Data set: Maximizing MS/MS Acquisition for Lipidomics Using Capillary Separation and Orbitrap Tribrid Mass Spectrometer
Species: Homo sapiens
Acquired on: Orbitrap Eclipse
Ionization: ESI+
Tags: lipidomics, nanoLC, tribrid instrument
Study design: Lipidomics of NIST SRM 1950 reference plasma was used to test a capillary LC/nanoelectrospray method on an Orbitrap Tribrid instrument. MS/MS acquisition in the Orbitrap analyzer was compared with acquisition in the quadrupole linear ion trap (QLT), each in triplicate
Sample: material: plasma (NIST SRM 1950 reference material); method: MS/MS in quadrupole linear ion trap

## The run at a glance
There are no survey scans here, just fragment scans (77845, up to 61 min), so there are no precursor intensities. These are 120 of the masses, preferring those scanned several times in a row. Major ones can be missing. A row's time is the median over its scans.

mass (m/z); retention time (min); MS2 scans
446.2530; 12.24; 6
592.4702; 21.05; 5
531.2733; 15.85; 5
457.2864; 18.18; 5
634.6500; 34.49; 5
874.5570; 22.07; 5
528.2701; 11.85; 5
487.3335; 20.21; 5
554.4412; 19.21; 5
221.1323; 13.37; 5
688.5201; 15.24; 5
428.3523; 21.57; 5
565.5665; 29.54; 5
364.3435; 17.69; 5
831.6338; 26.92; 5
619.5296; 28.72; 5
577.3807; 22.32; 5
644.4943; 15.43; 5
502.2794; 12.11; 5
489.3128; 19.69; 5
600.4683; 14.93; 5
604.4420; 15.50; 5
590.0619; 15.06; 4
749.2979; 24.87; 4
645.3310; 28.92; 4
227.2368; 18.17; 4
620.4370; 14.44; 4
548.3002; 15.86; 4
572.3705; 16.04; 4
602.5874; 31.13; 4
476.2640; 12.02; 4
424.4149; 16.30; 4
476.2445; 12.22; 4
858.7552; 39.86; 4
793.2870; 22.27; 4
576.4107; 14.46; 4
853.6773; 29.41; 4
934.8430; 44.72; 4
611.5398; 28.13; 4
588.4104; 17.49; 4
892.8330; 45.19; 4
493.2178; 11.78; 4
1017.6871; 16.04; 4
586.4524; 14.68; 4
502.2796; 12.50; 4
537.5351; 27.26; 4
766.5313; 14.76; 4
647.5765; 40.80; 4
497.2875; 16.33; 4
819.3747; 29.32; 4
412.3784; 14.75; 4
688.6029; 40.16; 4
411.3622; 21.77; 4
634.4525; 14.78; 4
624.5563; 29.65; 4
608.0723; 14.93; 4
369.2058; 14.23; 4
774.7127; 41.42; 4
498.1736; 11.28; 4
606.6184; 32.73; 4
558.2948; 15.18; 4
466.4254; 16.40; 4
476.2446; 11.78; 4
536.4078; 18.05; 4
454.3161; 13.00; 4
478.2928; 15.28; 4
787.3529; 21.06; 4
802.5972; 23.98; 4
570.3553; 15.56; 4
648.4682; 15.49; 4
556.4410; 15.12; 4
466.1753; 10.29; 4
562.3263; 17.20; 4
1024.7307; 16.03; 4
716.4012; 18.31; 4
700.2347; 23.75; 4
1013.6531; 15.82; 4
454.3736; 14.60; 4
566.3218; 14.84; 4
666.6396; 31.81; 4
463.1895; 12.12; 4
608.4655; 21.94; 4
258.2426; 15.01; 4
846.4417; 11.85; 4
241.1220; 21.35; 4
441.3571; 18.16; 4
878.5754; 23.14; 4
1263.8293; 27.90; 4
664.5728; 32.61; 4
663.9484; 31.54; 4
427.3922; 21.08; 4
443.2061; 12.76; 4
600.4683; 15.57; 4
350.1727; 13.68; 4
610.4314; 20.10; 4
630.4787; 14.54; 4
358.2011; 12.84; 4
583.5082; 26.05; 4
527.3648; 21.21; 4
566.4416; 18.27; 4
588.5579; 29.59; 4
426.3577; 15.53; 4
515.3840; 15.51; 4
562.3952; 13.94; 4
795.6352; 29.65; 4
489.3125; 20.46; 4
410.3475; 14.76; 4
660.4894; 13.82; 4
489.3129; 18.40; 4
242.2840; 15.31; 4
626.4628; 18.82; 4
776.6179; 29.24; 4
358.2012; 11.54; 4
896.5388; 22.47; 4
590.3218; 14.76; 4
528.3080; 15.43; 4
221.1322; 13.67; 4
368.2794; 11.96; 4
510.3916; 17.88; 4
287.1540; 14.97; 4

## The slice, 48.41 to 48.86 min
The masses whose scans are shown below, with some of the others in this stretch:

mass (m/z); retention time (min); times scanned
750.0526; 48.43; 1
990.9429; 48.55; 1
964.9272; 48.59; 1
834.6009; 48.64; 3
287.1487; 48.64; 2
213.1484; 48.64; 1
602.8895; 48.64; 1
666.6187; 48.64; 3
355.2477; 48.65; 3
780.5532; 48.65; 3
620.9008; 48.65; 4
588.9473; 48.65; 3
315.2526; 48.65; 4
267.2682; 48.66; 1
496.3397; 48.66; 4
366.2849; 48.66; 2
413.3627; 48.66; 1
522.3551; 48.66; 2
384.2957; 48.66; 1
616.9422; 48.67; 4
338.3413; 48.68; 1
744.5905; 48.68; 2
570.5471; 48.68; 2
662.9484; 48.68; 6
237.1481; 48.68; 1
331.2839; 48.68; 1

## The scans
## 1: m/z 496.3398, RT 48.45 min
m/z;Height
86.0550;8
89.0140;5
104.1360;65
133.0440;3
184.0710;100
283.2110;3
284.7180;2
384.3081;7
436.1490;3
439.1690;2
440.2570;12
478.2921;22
Tentative composition C24H51NO7P+.

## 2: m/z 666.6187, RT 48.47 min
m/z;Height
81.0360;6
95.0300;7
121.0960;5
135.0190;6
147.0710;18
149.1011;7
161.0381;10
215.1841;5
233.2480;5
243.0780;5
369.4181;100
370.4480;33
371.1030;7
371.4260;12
Ion formula C45H80NO2+; adduct and structure open. This scan alone may not settle the call. Some main peaks are unassigned, so the spectrum may be mixed.

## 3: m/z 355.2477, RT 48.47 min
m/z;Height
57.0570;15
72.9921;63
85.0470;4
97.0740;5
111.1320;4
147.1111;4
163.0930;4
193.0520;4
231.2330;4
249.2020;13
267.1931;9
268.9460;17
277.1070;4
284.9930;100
Tentative composition C20H35O5+. Another ion of the same compound would help confirm this. Some main peaks are unassigned, so the spectrum may be mixed.

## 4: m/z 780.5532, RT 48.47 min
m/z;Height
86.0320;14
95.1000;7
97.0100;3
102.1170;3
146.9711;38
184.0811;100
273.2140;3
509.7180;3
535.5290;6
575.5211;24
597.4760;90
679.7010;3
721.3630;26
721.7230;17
Tentative composition C44H79NO8P+. This scan alone may not settle the call.

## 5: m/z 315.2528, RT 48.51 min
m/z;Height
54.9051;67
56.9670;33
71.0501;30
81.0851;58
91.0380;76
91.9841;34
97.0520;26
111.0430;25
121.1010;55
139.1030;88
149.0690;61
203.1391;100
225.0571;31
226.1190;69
Tentative composition C18H35O4+. Some main peaks are unassigned, so the spectrum may be mixed.

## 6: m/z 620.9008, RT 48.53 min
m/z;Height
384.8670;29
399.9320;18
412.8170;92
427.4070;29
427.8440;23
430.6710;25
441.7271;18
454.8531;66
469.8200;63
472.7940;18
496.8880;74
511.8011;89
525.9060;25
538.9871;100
Reads as inorganic or metal-containing ion. (p = 0.65)

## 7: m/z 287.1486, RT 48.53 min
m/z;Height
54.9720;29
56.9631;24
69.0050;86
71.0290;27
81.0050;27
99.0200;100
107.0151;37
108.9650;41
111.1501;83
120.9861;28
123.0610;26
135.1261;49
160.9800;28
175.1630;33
No annotation.

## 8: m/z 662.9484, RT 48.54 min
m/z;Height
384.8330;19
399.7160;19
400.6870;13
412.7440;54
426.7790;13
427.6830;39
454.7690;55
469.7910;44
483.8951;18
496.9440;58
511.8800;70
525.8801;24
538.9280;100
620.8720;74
Reads as inorganic or metal-containing ion. (p = 0.65)

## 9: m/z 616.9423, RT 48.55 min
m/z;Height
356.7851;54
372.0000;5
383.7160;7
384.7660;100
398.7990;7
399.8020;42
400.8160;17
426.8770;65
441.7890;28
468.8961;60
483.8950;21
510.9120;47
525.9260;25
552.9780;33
Reads as inorganic or metal-containing ion. (p = 0.65)

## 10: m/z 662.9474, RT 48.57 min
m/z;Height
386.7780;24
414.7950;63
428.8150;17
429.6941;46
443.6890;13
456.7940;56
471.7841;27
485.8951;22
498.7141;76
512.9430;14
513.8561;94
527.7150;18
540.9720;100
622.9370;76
Reads as inorganic or metal-containing ion. (p = 0.65)

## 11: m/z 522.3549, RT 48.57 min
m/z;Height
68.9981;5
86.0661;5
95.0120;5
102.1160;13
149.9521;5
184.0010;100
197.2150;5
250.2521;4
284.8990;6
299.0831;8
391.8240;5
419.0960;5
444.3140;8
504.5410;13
Tentative composition C26H53NO7P+. (p = 0.84).
Peak assignments:
- 95.0120: C5H3O2+
- 184.0010: C3H7NO6P+
- 250.2521: C17H32N+

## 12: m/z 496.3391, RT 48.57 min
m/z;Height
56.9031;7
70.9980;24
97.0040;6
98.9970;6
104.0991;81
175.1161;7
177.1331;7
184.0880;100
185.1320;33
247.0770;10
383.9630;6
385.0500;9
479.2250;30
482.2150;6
Tentative composition C24H51NO7P+. This scan alone may not settle the call. Some main peaks are unassigned, so the spectrum may be mixed.

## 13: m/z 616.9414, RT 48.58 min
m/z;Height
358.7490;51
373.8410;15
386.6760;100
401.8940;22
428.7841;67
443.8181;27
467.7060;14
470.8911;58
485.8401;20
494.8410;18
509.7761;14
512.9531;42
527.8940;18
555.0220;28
Reads as inorganic or metal-containing ion. (p = 0.65)

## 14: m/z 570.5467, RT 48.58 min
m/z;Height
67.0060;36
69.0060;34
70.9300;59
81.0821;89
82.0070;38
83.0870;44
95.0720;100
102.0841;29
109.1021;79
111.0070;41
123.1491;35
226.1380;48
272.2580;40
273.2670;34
Tentative composition C35H72NO4+. Some main peaks are unassigned, so the spectrum may be mixed.

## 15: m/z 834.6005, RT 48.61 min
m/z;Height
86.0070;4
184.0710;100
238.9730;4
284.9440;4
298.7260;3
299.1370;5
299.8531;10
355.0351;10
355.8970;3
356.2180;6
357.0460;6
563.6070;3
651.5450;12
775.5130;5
Tentative composition C48H85NO8P+.

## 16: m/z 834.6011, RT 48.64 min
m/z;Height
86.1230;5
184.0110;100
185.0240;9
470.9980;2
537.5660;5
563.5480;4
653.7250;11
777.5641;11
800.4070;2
Tentative composition C48H85NO8P+. Some main peaks are unassigned, so the spectrum may be mixed.

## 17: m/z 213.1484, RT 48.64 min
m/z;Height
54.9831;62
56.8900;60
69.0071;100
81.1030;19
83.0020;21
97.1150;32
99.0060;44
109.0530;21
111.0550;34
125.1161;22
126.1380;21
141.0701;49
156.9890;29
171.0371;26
Not annotated.

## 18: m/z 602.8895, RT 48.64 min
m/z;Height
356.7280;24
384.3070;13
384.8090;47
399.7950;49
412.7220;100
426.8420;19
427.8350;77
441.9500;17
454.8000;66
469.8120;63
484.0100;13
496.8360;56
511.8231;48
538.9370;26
Reads as inorganic or metal-containing ion. (p = 0.65)

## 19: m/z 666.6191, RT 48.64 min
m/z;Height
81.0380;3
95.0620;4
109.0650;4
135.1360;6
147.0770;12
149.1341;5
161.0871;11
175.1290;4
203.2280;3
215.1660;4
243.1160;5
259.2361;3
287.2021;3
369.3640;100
Tentative composition C45H80NO2+. This scan alone may not settle the call. Some main peaks are unassigned, so the spectrum may be mixed.

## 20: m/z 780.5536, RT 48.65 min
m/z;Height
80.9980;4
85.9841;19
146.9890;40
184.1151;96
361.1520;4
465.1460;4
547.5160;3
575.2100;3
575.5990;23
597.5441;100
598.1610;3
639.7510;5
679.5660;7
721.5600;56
Tentative composition C44H79NO8P+.

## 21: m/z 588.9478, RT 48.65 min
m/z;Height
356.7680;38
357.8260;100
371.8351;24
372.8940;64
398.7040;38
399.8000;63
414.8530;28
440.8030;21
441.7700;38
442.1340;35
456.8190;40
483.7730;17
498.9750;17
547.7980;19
Reads as inorganic or metal-containing ion. (p = 0.65)

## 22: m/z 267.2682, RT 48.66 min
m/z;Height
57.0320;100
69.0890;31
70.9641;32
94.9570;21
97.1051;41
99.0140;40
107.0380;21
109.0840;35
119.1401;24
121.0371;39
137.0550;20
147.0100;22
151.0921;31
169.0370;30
No confident match or formula.

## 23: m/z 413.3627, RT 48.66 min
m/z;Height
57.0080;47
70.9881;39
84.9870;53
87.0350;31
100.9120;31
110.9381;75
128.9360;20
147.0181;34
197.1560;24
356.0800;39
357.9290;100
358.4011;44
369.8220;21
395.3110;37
Tentative composition C25H49O4+. This scan alone may not settle the call. Some main peaks are unassigned, so the spectrum may be mixed.

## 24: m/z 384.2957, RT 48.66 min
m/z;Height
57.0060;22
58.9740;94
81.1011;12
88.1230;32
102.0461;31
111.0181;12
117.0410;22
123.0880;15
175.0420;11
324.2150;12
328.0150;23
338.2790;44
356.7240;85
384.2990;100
Unknown.

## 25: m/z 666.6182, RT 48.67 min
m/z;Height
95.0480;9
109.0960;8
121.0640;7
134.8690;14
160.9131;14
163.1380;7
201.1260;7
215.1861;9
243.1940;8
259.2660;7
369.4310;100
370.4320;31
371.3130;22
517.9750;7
Ion formula C45H80NO2+; adduct and structure open. This scan alone may not settle the call.

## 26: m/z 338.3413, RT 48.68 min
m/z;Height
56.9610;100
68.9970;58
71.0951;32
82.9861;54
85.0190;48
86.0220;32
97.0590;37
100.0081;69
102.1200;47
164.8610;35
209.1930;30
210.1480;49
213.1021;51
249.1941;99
No confident match or formula.

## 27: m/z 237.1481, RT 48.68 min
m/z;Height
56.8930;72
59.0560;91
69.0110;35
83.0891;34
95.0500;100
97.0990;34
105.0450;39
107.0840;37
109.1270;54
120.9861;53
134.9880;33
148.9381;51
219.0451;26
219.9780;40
Unassigned.

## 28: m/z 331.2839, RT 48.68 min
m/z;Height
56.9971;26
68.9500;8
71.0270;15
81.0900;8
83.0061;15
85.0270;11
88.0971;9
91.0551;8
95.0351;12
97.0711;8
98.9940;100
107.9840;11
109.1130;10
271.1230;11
Unassigned.

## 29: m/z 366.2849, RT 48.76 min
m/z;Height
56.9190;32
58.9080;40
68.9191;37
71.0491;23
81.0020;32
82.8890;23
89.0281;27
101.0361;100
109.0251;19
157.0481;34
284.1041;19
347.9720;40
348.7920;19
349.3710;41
Unassigned.

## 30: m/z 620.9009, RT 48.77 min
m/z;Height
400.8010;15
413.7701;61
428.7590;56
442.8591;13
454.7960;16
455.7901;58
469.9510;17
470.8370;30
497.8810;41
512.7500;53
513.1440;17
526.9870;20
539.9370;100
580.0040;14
Reads as inorganic or metal-containing ion. (p = 0.65)

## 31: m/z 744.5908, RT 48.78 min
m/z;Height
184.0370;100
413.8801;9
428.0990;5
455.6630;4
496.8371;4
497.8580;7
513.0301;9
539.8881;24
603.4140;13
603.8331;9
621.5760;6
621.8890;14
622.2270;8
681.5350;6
Tentatively the lipid PE 37:0 (C42H84NO8P, [M+H-H2O]+). (p = 0.57).
Peak assignments:
- 184.0370: C4H11NO5P+

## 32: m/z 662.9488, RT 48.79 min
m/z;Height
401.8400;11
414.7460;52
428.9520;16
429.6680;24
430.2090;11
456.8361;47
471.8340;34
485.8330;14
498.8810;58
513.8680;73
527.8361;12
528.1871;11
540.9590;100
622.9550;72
Reads as inorganic or metal-containing ion. (p = 0.65)

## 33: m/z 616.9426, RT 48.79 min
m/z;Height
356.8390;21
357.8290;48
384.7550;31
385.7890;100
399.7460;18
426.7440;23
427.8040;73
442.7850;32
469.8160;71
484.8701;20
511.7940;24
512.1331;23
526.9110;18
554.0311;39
Reads as inorganic or metal-containing ion. (p = 0.65)

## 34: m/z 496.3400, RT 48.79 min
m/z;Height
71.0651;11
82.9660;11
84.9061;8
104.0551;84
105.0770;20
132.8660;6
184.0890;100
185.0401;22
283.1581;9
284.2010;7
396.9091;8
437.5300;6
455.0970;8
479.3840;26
Tentative composition C24H51NO7P+. This scan alone may not settle the call.

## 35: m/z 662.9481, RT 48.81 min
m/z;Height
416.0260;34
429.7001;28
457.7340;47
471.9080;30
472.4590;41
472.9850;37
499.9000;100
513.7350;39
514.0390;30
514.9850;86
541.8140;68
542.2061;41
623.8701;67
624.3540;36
Reads as inorganic or metal-containing ion. (p = 0.65)

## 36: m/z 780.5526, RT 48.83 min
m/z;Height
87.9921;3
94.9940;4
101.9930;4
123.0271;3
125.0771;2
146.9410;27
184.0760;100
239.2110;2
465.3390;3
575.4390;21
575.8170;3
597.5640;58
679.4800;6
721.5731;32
Tentative composition C42H80NNaO8P+. Another ion of the same compound would help confirm this. (p = 0.87).
Peak assignments:
- 184.0760: C12H10NO+
- 575.4390: C30H65NaO6P+

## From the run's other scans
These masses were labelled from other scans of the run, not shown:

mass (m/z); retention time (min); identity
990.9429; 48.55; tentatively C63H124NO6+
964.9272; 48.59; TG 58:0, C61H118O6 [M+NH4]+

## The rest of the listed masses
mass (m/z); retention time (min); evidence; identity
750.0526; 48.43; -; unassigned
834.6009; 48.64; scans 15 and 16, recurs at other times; tentatively C48H85NO8P+ (perhaps background, or a peak's tail)
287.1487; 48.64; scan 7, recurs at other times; unassigned (perhaps background, or a peak's tail)
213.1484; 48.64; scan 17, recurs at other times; unassigned (perhaps background, or a peak's tail)
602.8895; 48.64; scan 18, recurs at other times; probably an inorganic or metal-containing ion (perhaps background, or a peak's tail)
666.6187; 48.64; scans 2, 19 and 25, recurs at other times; probably C45H80NO2+ (the spectrum may be mixed) (perhaps background, or a peak's tail)
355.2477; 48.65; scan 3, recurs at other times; tentatively C20H35O5+ (the spectrum may be mixed) (perhaps background, or a peak's tail)
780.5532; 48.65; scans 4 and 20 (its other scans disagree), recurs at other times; tentatively C44H79NO8P+ (perhaps background, or a peak's tail)
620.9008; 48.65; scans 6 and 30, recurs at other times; probably an inorganic or metal-containing ion (perhaps background, or a peak's tail)
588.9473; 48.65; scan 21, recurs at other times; probably an inorganic or metal-containing ion (perhaps background, or a peak's tail)
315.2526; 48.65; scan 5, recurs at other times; tentatively C18H35O4+ (the spectrum may be mixed) (perhaps background, or a peak's tail)
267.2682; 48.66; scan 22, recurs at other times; unassigned (perhaps background, or a peak's tail)
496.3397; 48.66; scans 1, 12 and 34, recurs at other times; tentatively C24H51NO7P+ (perhaps background, or a peak's tail)
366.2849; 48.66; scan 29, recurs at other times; unassigned (perhaps background, or a peak's tail)
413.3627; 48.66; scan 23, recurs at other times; tentatively C25H49O4+ (the spectrum may be mixed) (perhaps background, or a peak's tail)
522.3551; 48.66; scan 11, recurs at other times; tentatively C26H53NO7P+ (perhaps background, or a peak's tail)
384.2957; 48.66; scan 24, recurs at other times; unassigned (perhaps background, or a peak's tail)
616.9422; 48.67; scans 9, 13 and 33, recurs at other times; probably an inorganic or metal-containing ion (perhaps background, or a peak's tail)
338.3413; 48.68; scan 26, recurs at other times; unassigned (perhaps background, or a peak's tail)
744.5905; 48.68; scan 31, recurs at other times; tentatively PE 37:0, C42H84NO8P [M+H-H2O]+ (perhaps background, or a peak's tail)
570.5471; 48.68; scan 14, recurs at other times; tentatively C35H72NO4+ (the spectrum may be mixed) (perhaps background, or a peak's tail)
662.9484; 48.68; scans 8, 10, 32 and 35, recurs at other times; probably an inorganic or metal-containing ion (perhaps background, or a peak's tail)
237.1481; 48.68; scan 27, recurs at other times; unassigned (perhaps background, or a peak's tail)
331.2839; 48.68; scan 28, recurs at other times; unassigned (perhaps background, or a peak's tail)